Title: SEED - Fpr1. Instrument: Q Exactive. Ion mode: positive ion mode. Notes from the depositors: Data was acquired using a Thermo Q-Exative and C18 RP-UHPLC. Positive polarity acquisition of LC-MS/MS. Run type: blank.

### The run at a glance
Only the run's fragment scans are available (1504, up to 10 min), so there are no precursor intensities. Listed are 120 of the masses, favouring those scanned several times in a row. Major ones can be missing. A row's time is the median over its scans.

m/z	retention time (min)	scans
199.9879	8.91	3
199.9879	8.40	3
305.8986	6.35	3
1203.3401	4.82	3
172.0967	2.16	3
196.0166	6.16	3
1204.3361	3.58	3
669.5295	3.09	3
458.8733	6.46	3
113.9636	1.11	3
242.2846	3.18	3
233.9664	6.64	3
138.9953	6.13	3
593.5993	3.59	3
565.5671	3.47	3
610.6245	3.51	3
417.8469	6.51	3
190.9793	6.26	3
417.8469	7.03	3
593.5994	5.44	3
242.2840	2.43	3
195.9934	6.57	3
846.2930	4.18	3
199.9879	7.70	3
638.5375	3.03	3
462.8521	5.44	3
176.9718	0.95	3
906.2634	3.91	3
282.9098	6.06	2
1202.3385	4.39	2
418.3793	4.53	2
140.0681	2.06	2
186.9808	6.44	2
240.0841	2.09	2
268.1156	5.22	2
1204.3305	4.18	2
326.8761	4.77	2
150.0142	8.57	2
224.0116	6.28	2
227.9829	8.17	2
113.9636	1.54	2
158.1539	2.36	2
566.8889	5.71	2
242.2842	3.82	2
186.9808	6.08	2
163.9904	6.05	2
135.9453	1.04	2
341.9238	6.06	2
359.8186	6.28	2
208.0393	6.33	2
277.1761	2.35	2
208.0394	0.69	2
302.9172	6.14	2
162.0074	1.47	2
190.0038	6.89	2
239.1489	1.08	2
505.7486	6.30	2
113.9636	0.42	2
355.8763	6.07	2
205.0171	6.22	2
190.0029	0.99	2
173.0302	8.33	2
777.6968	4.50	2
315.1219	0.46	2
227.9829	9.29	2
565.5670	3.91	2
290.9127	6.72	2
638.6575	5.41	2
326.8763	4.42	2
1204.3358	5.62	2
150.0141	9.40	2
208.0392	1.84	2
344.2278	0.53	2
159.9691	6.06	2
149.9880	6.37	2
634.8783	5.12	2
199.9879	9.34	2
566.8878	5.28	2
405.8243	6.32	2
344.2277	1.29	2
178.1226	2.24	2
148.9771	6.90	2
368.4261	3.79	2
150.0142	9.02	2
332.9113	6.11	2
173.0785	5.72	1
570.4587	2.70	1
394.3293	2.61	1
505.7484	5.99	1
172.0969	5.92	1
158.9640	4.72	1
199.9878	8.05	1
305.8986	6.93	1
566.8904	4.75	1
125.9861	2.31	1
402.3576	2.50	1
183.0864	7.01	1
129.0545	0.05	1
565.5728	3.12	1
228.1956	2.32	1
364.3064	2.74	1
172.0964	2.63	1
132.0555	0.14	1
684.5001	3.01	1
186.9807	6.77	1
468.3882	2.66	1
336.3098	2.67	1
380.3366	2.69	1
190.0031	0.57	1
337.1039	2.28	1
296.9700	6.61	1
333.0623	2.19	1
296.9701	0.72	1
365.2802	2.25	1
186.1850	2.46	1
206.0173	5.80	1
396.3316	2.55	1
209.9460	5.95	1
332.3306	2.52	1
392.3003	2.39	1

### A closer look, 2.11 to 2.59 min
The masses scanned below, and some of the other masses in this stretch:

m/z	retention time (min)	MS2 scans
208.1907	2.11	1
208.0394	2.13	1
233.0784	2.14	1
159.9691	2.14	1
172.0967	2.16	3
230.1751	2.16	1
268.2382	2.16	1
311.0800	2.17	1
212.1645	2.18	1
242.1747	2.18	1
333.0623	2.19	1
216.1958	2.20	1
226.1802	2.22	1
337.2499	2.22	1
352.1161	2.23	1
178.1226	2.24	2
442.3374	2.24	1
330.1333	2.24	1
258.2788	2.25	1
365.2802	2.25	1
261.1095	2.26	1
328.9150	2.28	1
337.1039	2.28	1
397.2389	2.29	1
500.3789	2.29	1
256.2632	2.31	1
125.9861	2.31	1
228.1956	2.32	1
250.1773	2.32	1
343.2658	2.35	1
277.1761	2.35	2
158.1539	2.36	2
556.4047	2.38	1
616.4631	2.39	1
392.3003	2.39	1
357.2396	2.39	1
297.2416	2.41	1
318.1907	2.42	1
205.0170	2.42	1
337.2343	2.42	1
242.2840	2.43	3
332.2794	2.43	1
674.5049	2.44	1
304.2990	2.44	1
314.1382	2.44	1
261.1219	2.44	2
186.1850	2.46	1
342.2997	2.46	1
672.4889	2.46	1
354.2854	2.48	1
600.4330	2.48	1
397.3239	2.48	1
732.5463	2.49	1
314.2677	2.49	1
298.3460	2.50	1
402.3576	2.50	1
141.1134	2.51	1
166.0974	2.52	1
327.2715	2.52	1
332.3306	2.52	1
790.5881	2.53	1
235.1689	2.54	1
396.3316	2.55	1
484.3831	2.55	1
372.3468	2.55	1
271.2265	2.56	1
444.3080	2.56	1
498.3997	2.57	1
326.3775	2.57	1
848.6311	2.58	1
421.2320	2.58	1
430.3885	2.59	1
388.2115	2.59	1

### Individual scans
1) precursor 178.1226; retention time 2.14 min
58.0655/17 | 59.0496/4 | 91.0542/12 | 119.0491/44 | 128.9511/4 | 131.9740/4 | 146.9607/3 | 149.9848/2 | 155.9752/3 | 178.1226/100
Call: Composition C11H16NO+; not identified further. Confidence 1.00.
Chance of each structure for C11H16NO [M]+:
  (3-formylphenyl)methyl-trimethylazanium, C[N+](C)(C)Cc1cccc(C=O)c1 (0.34)
  (2-formylphenyl)methyl-trimethylazanium, C[N+](C)(C)Cc1ccccc1C=O (0.27)
  trimethyl(phenacyl)azanium, C[N+](C)(C)CC(=O)c1ccccc1 (0.16)
  (4-formylphenyl)methyl-trimethylazanium, C[N+](C)(C)Cc1ccc(C=O)cc1 (0.04)
  something else (0.19)
Peaks:
  58.0655: C3H8N+
  59.0496: C3H7O+
  91.0542: C7H7+ (loss of C4H9NO)
  119.0491: C8H7O+ (loss of C3H9N)
  178.1226: C11H16NO+ precursor

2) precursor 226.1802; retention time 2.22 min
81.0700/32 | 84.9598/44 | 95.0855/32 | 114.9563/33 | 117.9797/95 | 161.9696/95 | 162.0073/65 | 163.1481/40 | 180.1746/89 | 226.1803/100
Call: Precursor loses CH2O2 to 180.1746.

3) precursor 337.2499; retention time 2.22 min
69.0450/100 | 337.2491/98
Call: Likely formula C19H32N2O3 ([M+H]+, ion C19H33N2O3+). Confidence 0.71.
Peaks:
  69.0450: C3H5N2+
  337.2491: C19H33N2O3+ precursor

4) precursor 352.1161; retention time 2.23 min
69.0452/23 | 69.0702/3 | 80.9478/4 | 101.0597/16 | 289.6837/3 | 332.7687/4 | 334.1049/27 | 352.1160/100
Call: Precursor loses H2O to 334.1049. Ranked ion formulas (unconfirmed): C15H18N3O7+, score 0.12.

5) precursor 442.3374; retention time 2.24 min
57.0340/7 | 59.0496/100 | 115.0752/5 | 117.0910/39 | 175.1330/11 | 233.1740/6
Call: [M+NH4]+ of C21H44O8, probably PPG (7), CC(O)COC(C)COC(C)COC(C)COC(C)COC(C)COC(C)CO. Confidence 0.86.
Chance of each structure for C21H44O8 [M+NH4]+:
  PPG (7), CC(O)COC(C)COC(C)COC(C)COC(C)COC(C)COC(C)CO (0.86)
  CC(O)COCC(C)OCC(C)OCC(C)OCC(C)OCC(C)OCC(C)O (0.03)
  something else (0.11)
Peaks:
  57.0340: C3H5O+
  59.0496: C3H7O+
  115.0752: C6H11O2+
  117.0910: C6H13O2+
  175.1330: C9H19O3+
  233.1740: C12H25O4+

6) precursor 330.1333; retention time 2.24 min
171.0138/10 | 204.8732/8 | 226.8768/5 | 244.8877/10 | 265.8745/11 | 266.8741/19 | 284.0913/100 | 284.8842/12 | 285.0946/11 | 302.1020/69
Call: Precursor loses C2H4 to 302.1020, C2H6O to 284.0913. Ranked ion formulas (unconfirmed): C18H20NO5+, score 0.58. The first would be C18H19NO5 as [M+H]+. If C18H20NO5+: fragment formulas: 302.1020 C16H16NO5+, 284.0913 C16H14NO4+.

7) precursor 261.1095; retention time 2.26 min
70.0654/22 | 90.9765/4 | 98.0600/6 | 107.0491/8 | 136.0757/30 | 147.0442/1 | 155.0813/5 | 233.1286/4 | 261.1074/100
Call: Ranked ion formulas (unconfirmed): C10H17N2O6+, score 0.09.

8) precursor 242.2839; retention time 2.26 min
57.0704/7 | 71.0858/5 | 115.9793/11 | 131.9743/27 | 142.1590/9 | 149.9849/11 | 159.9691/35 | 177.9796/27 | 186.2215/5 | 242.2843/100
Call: Composition C16H36N+; not identified further. Some main peaks are unassigned, so the spectrum may be mixed.

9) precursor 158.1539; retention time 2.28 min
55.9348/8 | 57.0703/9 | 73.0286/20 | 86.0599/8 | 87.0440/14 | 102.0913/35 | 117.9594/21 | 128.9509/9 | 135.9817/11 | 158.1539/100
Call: Likely formula C9H19NO ([M+H]+, ion C9H20NO+).

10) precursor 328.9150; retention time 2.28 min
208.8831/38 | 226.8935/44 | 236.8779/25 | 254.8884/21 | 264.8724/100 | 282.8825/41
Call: Likely inorganic or metal-containing ion. Confidence 0.80.

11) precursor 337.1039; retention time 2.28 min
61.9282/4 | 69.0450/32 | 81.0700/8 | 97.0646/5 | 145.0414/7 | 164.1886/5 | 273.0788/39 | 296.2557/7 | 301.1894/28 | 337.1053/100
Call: Composition C18H18NaO5+; not identified further. This ion alone may not settle the call.

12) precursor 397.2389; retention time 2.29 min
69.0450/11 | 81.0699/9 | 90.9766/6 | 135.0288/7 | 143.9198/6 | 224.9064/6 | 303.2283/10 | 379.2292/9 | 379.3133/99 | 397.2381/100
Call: Unknown.

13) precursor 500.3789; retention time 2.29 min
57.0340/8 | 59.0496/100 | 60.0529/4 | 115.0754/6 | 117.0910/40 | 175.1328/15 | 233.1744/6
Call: [M+NH4]+ of C24H50O9, probably PPG (8), CC(O)COC(C)COC(C)COC(C)COC(C)COC(C)COC(C)COC(C)CO. Confidence 0.72. Likely class: Organooxygen compounds.
Chance of each structure for C24H50O9 [M+NH4]+:
  PPG (8), CC(O)COC(C)COC(C)COC(C)COC(C)COC(C)COC(C)COC(C)CO (0.72)
  CC(O)COC(C)COC(C)COC(C)COCC(C)OCC(C)OCC(C)OCC(C)O (0.06)
  something else (0.22)
Peaks:
  57.0340: C3H5O+
  59.0496: C3H7O+
  115.0754: C6H11O2+
  117.0910: C6H13O2+
  175.1328: C9H19O3+
  233.1744: C12H25O4+

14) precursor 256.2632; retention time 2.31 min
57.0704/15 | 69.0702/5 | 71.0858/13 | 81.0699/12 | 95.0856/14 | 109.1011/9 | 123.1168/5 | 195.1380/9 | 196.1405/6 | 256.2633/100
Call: Likely formula C16H33NO ([M+H]+, ion C16H34NO+). Confidence 0.84.
Peaks:
  57.0704: C4H9+
  69.0702: C5H9+
  71.0858: C5H11+
  81.0699: C6H9+
  95.0856: C7H11+
  109.1011: C8H13+
  123.1168: C9H15+
  256.2633: C16H34NO+ precursor

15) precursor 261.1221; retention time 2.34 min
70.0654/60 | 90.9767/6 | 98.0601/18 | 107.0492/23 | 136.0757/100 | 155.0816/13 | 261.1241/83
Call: Putatively cyclo(tyrosyl-prolyl) (C14H16N2O3, [M+H]+): c1cc(O)ccc1CC1NC(=O)C2CCCN2C1=O.
Peaks:
  70.0654: C4H8N+ pyrrolinium (proline/pyrrolidine immonium)
  98.0601: C5H8NO+
  107.0492: C7H7O+ hydroxybenzyl
  136.0757: C8H10NO+ tyrosine immonium
  155.0816: C7H11N2O2+
  261.1241: C14H17N2O3+ precursor

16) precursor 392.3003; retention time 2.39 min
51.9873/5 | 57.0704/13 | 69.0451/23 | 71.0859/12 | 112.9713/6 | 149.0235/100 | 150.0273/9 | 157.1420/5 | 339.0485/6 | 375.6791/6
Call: No annotation.

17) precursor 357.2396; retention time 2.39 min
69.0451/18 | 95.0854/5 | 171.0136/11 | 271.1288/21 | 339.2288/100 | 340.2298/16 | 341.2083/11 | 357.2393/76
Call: Precursor loses H2O to 339.2288. Ranked ion formulas (unconfirmed): C18H33N2O5+, score 0.32.

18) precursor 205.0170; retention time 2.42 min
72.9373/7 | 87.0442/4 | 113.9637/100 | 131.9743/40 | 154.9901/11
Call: Likely inorganic or metal-containing ion. Confidence 0.80.

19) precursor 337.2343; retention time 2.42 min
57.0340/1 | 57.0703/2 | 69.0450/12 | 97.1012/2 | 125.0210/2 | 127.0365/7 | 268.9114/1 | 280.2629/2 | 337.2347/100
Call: No annotation.

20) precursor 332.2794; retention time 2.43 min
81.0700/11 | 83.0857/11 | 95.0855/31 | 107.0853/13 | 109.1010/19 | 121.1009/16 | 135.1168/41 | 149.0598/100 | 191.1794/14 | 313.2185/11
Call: Best ion formula, uncertain: C18H38NO4+. Confidence 0.59.
Chance of each structure for C18H34O4 [M+NH4]+:
  CC(C)CC(C)(C#CC(C)(CC(C)C)OCCO)OCCO (0.20)
  something else (0.80)
Peaks:
  81.0700: C6H9+
  83.0857: C6H11+
  95.0855: C7H11+
  107.0853: C8H11+
  109.1010: C8H13+
  121.1009: C9H13+
  135.1168: C10H15+

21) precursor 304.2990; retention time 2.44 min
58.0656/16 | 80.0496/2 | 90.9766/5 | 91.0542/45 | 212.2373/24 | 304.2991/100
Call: [M]+ of C21H38N: Benzododecinium, CCCCCCCCCCCC[N+](C)(C)Cc1ccccc1, or an isomer much like it. Confidence 0.96.
Peaks:
  58.0656: C3H8N+
  80.0496: C5H6N+
  91.0542: C7H7+
  212.2373: C14H30N+ (loss of C7H8)
  304.2991: C21H38N+ precursor

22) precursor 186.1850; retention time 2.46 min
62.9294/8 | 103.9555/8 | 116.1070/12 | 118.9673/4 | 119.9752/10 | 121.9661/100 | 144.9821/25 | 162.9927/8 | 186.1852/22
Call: Best ion formula, uncertain: C11H24NO+. A better scan would help confirm this. Some main peaks are unassigned, so the spectrum may be mixed.

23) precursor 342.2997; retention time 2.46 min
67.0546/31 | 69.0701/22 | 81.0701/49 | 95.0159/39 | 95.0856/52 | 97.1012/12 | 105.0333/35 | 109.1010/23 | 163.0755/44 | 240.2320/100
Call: Composition C20H40NO3+; not identified further. Confidence 1.00.
Peaks:
  67.0546: C5H7+
  69.0701: C5H9+
  81.0701: C6H9+
  95.0856: C7H11+
  97.1012: C7H13+
  105.0333: C7H5O+
  109.1010: C8H13+
  240.2320: C15H30NO+

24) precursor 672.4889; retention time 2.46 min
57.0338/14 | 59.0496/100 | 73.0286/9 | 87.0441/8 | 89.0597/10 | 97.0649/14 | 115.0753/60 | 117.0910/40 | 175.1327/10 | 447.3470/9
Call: Likely formula C33H66O12 ([M+NH4]+, ion C33H70NO12+). Confidence 0.79.
Chance of each structure:
  CC(O)COC(C)COC(C)COC(C)COC(C)COC(C)COC(C)COC(C)COC(C)COC(C)COCC1CO1 as [M+NH4]+ (in silico) (0.11)
  CC(O)COC(C)COC(C)COCCN(CCOCC(C)OCC(C)OCC(C)O)CCOC(C)COC(C)COC(C)CO as [M+H]+ (0.04)
  something else (0.85)
Peaks:
  57.0338: C3H5O+
  59.0496: C3H7O+
  73.0286: C3H5O2+
  87.0441: C4H7O2+
  89.0597: C4H9O2+
  97.0649: C6H9O+
  115.0753: C6H11O2+
  117.0910: C6H13O2+
  175.1327: C9H19O3+

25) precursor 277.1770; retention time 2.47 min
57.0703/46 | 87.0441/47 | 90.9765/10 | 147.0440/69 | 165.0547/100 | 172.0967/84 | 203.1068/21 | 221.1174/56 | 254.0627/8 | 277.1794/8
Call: Tentatively 3,5-Di-tert-butyl-4-hydroxycinnamic acid, (E)-, CC(C)(C)c1cc(C=CC(=O)O)cc(C(C)(C)C)c1O or a related isomer (C17H24O3, [M+H]+). Confidence 0.52. Likely class: Cinnamic acids and derivatives.
Chance of each structure for C17H24O3 [M+H]+:
  3,5-Di-tert-butyl-4-hydroxycinnamic acid, (E)-, CC(C)(C)c1cc(C=CC(=O)O)cc(C(C)(C)C)c1O (0.40)
  something else (0.60)
Peaks:
  57.0703: C4H9+
  87.0441: C4H7O2+
  147.0440: C9H7O2+
  165.0547: C9H9O3+
  203.1068: C13H15O2+ (loss of C4H10O)
  221.1174: C13H17O3+ (loss of C4H8)
  277.1794: C17H25O3+ precursor

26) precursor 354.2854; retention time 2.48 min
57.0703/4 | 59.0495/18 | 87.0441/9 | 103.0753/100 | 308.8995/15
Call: Likely formula C17H36O6 ([M+NH4]+, ion C17H40NO6+). Confidence 0.94.
Chance of each structure for C17H36O6 [M+NH4]+:
  CCCCOCCOCCOCOCCOCCOCCCC (0.24)
  something else (0.76)
Peaks:
  57.0703: C4H9+
  59.0495: C3H7O+
  87.0441: C4H7O2+
  103.0753: C5H11O2+

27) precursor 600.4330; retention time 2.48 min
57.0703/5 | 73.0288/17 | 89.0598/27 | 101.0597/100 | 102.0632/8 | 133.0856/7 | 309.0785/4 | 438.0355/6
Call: Likely formula C29H58O11 ([M+NH4]+, ion C29H62NO11+). Confidence 0.81.
Peaks:
  57.0703: C4H9+
  73.0288: C3H5O2+
  89.0598: C4H9O2+
  101.0597: C5H9O2+
  133.0856: C6H13O3+

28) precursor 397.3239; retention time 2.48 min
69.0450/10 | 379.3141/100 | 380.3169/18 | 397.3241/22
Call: Precursor loses H2O to 379.3141. Ranked ion formulas (unconfirmed): C23H45N2OS+, score 0.28.

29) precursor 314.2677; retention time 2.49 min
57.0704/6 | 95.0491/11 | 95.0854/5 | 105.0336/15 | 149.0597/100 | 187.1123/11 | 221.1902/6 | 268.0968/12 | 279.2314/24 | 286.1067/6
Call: Composition C18H36NO3+; not identified further.

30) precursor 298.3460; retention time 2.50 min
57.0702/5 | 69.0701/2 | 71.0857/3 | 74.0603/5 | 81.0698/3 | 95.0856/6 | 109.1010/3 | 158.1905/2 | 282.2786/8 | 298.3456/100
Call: Best ion formula, uncertain: C20H44N+.

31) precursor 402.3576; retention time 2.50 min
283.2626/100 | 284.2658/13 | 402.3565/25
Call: [M]+ of C23H48NO4; probably 2-hexadecanoyloxyethyl-bis(2-hydroxyethyl)-methylazanium, CCCCCCCCCCCCCCCC(=O)OCC[N+](C)(CCO)CCO or a near isomer. Confidence 0.70.
Peaks:
  283.2626: C18H35O2+
  402.3565: C23H48NO4+ precursor

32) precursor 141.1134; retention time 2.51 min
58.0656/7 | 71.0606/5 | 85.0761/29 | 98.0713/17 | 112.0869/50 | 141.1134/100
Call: Methenamine, C6H12N4, [M+H]+, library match (level 2). SMILES C1N2CN3CN1CN(C2)C3.
Peaks:
  58.0656: C3H8N+ (loss of C3H5N3)
  71.0606: C3H7N2+ (loss of C3H6N2)
  85.0761: C4H9N2+ (loss of C2H4N2)
  98.0713: C4H8N3+ (loss of C2H5N)
  112.0869: C5H10N3+ (loss of CH3N)
  141.1134: C6H13N4+ precursor

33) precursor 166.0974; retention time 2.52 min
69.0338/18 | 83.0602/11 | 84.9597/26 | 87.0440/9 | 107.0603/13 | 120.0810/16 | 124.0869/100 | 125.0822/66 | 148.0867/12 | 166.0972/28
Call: Likely formula C8H11N3O ([M+H]+, ion C8H12N3O+). Confidence 0.85.
Chance of each structure for C8H11N3O [M+H]+:
  N-(2,5-dimethylpyrimidin-4-yl)acetamide, CC(=O)Nc1nc(C)ncc1C (in silico) (0.09)
  CC(=O)Nc1cnc(C)nc1C (in silico) (0.04)
  CC(=O)Nc1nc(C)cnc1C (in silico) (0.04)
  something else (0.83)
Peaks:
  69.0338: C4H5O+ (loss of C4H7N3)
  83.0602: C4H7N2+ (loss of C4H5NO)
  107.0603: C6H7N2+ (loss of C2H5NO)
  124.0869: C6H10N3+ (loss of C2H2O)
  148.0867: C8H10N3+ (loss of H2O)
  166.0972: C8H12N3O+ precursor

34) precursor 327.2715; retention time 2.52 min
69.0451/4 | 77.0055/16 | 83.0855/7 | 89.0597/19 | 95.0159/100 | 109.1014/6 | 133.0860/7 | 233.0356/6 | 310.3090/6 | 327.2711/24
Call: Unknown.

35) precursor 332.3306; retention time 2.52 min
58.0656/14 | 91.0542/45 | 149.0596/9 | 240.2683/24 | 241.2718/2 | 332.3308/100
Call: Composition C23H42N+; not identified further. Confidence 1.00.
Peaks:
  58.0656: C3H8N+
  91.0542: C7H7+
  240.2683: C16H34N+ (loss of C7H8)
  332.3308: C23H42N+ precursor

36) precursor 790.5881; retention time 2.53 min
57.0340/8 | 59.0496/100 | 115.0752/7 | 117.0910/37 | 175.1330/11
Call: [M+NH4]+ of C39H80O14, probably CC(O)COC(C)COC(C)COC(C)COC(C)COC(C)COC(C)COC(C)COC(C)COC(C)COC(C)COC(C)COC(C)CO. Confidence 0.77. Likely class: Organooxygen compounds.
Chance of each structure for C39H80O14 [M+NH4]+:
  CC(O)COC(C)COC(C)COC(C)COC(C)COC(C)COC(C)COC(C)COC(C)COC(C)COC(C)COC(C)COC(C)CO (0.77)
  something else (0.23)
Peaks:
  57.0340: C3H5O+
  59.0496: C3H7O+
  115.0752: C6H11O2+
  117.0910: C6H13O2+
  175.1330: C9H19O3+

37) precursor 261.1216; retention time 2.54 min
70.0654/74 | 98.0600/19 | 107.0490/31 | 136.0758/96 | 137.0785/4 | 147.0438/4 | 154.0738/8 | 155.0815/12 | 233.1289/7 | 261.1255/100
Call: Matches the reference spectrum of cyclo(tyrosyl-prolyl). Formula C14H16N2O3, ion [M+H]+, structure O=C1NC(Cc2ccc(O)cc2)C(=O)N2CCCC12.
Peaks:
  70.0654: C4H8N+ pyrrolinium (proline/pyrrolidine immonium)
  98.0600: C5H8NO+
  107.0490: C7H7O+ hydroxybenzyl
  136.0758: C8H10NO+ tyrosine immonium
  147.0438: C9H7O2+
  155.0815: C7H11N2O2+
  233.1289: C13H17N2O2+ (loss of CO)
  261.1255: C14H17N2O3+ precursor

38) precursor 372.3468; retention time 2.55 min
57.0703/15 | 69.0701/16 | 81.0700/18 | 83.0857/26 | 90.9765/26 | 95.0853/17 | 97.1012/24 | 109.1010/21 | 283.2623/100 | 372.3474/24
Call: Composition C22H46NO3+; not identified further. Confidence 1.00.
Chance of each structure for C22H42O3 [M+NH4]+:
  6-heptadecyl-4-hydroxyoxan-2-one, CCCCCCCCCCCCCCCCCC1CC(O)CC(=O)O1 (0.10)
  something else (0.90)
Peaks:
  57.0703: C4H9+
  69.0701: C5H9+
  81.0700: C6H9+
  83.0857: C6H11+
  95.0853: C7H11+
  97.1012: C7H13+
  109.1010: C8H13+
  283.2623: C18H35O2+ (loss of C4H11NO)
  372.3474: C22H46NO3+ precursor

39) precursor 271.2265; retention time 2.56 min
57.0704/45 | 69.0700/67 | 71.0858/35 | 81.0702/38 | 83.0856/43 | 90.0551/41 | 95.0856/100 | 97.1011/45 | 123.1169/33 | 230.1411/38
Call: Composition C16H31O3+; not identified further. Confidence 0.93.
Peaks:
  57.0704: C4H9+
  69.0700: C5H9+
  71.0858: C5H11+
  81.0702: C6H9+
  83.0856: C6H11+
  95.0856: C7H11+
  97.1011: C7H13+
  123.1169: C9H15+

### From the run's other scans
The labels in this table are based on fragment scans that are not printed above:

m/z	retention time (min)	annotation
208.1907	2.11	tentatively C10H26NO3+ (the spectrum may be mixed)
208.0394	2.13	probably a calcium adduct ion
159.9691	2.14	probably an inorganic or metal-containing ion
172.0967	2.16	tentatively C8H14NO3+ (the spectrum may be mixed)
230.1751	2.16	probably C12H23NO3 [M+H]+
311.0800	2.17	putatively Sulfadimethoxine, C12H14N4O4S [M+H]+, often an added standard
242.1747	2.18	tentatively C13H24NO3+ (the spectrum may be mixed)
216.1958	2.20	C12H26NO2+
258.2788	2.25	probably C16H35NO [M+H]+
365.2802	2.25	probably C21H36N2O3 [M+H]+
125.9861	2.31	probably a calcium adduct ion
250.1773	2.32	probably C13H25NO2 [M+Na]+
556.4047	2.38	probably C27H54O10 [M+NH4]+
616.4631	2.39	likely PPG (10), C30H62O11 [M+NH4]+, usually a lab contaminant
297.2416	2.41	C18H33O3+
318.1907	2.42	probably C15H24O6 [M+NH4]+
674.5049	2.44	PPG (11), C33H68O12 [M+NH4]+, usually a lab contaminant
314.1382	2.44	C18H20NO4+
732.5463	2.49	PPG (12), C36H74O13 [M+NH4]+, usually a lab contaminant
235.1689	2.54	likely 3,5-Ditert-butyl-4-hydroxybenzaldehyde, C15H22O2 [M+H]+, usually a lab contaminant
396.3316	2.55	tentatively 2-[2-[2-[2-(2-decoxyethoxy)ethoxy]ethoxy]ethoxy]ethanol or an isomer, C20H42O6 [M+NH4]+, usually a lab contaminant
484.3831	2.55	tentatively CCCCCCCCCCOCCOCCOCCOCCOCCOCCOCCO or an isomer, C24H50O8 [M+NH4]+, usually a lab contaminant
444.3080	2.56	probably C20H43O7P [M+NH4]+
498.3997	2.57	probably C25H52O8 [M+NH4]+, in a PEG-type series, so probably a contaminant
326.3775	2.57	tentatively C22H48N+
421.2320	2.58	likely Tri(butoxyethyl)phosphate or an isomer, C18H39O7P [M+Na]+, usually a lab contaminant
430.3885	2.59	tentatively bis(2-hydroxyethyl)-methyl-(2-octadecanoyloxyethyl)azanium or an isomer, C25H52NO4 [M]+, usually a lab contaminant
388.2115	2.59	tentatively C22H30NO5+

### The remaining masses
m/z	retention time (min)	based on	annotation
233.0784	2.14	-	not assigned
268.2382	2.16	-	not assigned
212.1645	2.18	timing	probably [M+H-H2O]+ of the molecule that gives 230.1751 (C12H23NO3)
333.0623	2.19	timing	probably [M+Na]+ of the molecule that gives 311.0800 (putatively Sulfadimethoxine), often an added standard
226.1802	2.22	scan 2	not assigned
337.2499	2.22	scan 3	probably C19H32N2O3 [M+H]+
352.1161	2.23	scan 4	not assigned
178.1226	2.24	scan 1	C11H16NO+
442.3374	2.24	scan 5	likely PPG (7), C21H44O8 [M+NH4]+, usually a lab contaminant
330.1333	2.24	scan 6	not assigned
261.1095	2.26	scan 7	not assigned
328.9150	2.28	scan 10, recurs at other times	probably an inorganic or metal-containing ion (perhaps background, or a peak's tail)
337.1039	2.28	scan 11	probably C18H18NaO5+
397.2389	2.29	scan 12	not assigned
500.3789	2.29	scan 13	likely PPG (8), C24H50O9 [M+NH4]+, usually a lab contaminant
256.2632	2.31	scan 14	probably C16H33NO [M+H]+
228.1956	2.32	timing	probably [M+H]+ of the molecule that gives 250.1773 (C13H25NO2)
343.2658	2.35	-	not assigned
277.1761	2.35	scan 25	tentatively 3,5-Di-tert-butyl-4-hydroxycinnamic acid, (E)- or an isomer, C17H24O3 [M+H]+, usually a lab contaminant
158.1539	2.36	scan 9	probably C9H19NO [M+H]+
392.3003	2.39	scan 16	not assigned
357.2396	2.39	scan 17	not assigned
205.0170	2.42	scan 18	probably an inorganic or metal-containing ion
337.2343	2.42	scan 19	not assigned
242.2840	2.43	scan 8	probably C16H36N+ (the spectrum may be mixed)
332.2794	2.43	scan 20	tentatively C18H38NO4+
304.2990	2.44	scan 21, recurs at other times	Benzododecinium or an isomer, C21H38N [M]+, usually a lab contaminant (perhaps background, or a peak's tail)
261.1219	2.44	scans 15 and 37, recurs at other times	putatively cyclo(tyrosyl-prolyl), C14H16N2O3 [M+H]+ (perhaps background, or a peak's tail)
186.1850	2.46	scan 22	tentatively C11H24NO+ (the spectrum may be mixed)
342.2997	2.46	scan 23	C20H40NO3+
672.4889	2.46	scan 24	probably C33H66O12 [M+NH4]+
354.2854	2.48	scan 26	probably C17H36O6 [M+NH4]+
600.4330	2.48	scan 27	probably C29H58O11 [M+NH4]+
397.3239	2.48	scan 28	not assigned
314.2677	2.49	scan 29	probably C18H36NO3+
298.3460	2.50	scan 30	tentatively C20H44N+
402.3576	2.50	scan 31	likely 2-hexadecanoyloxyethyl-bis(2-hydroxyethyl)-methylazanium or an isomer, C23H48NO4 [M]+, usually a lab contaminant
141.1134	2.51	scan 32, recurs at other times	putatively Methenamine, C6H12N4 [M+H]+, usually a lab contaminant (perhaps background, or a peak's tail)
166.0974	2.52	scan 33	probably C8H11N3O [M+H]+
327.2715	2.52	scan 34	not assigned
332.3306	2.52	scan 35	C23H42N+
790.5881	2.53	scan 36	likely CC(O)COC(C)COC(C)COC(C)COC(C)COC(C)COC(C)COC(C)COC(C)COC(C)COC(C)COC(C)COC(C)CO, C39H80O14 [M+NH4]+, usually a lab contaminant
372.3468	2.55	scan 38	C22H46NO3+
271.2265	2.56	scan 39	C16H31O3+
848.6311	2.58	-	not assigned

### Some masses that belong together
- At 2.16 min, 2 masses probably come from one molecule, C12H23NO3: 230.1751 [M+H]+ and 212.1645 [M+H-H2O]+.
- At 2.17 min, 2 masses probably come from one molecule, putatively Sulfadimethoxine (C12H14N4O4S), often an added standard: 311.0800 [M+H]+ and 333.0623 [M+Na]+.
- At 2.32 min, 2 masses probably come from one molecule, C13H25NO2: 250.1773 [M+Na]+ and 228.1956 [M+H]+.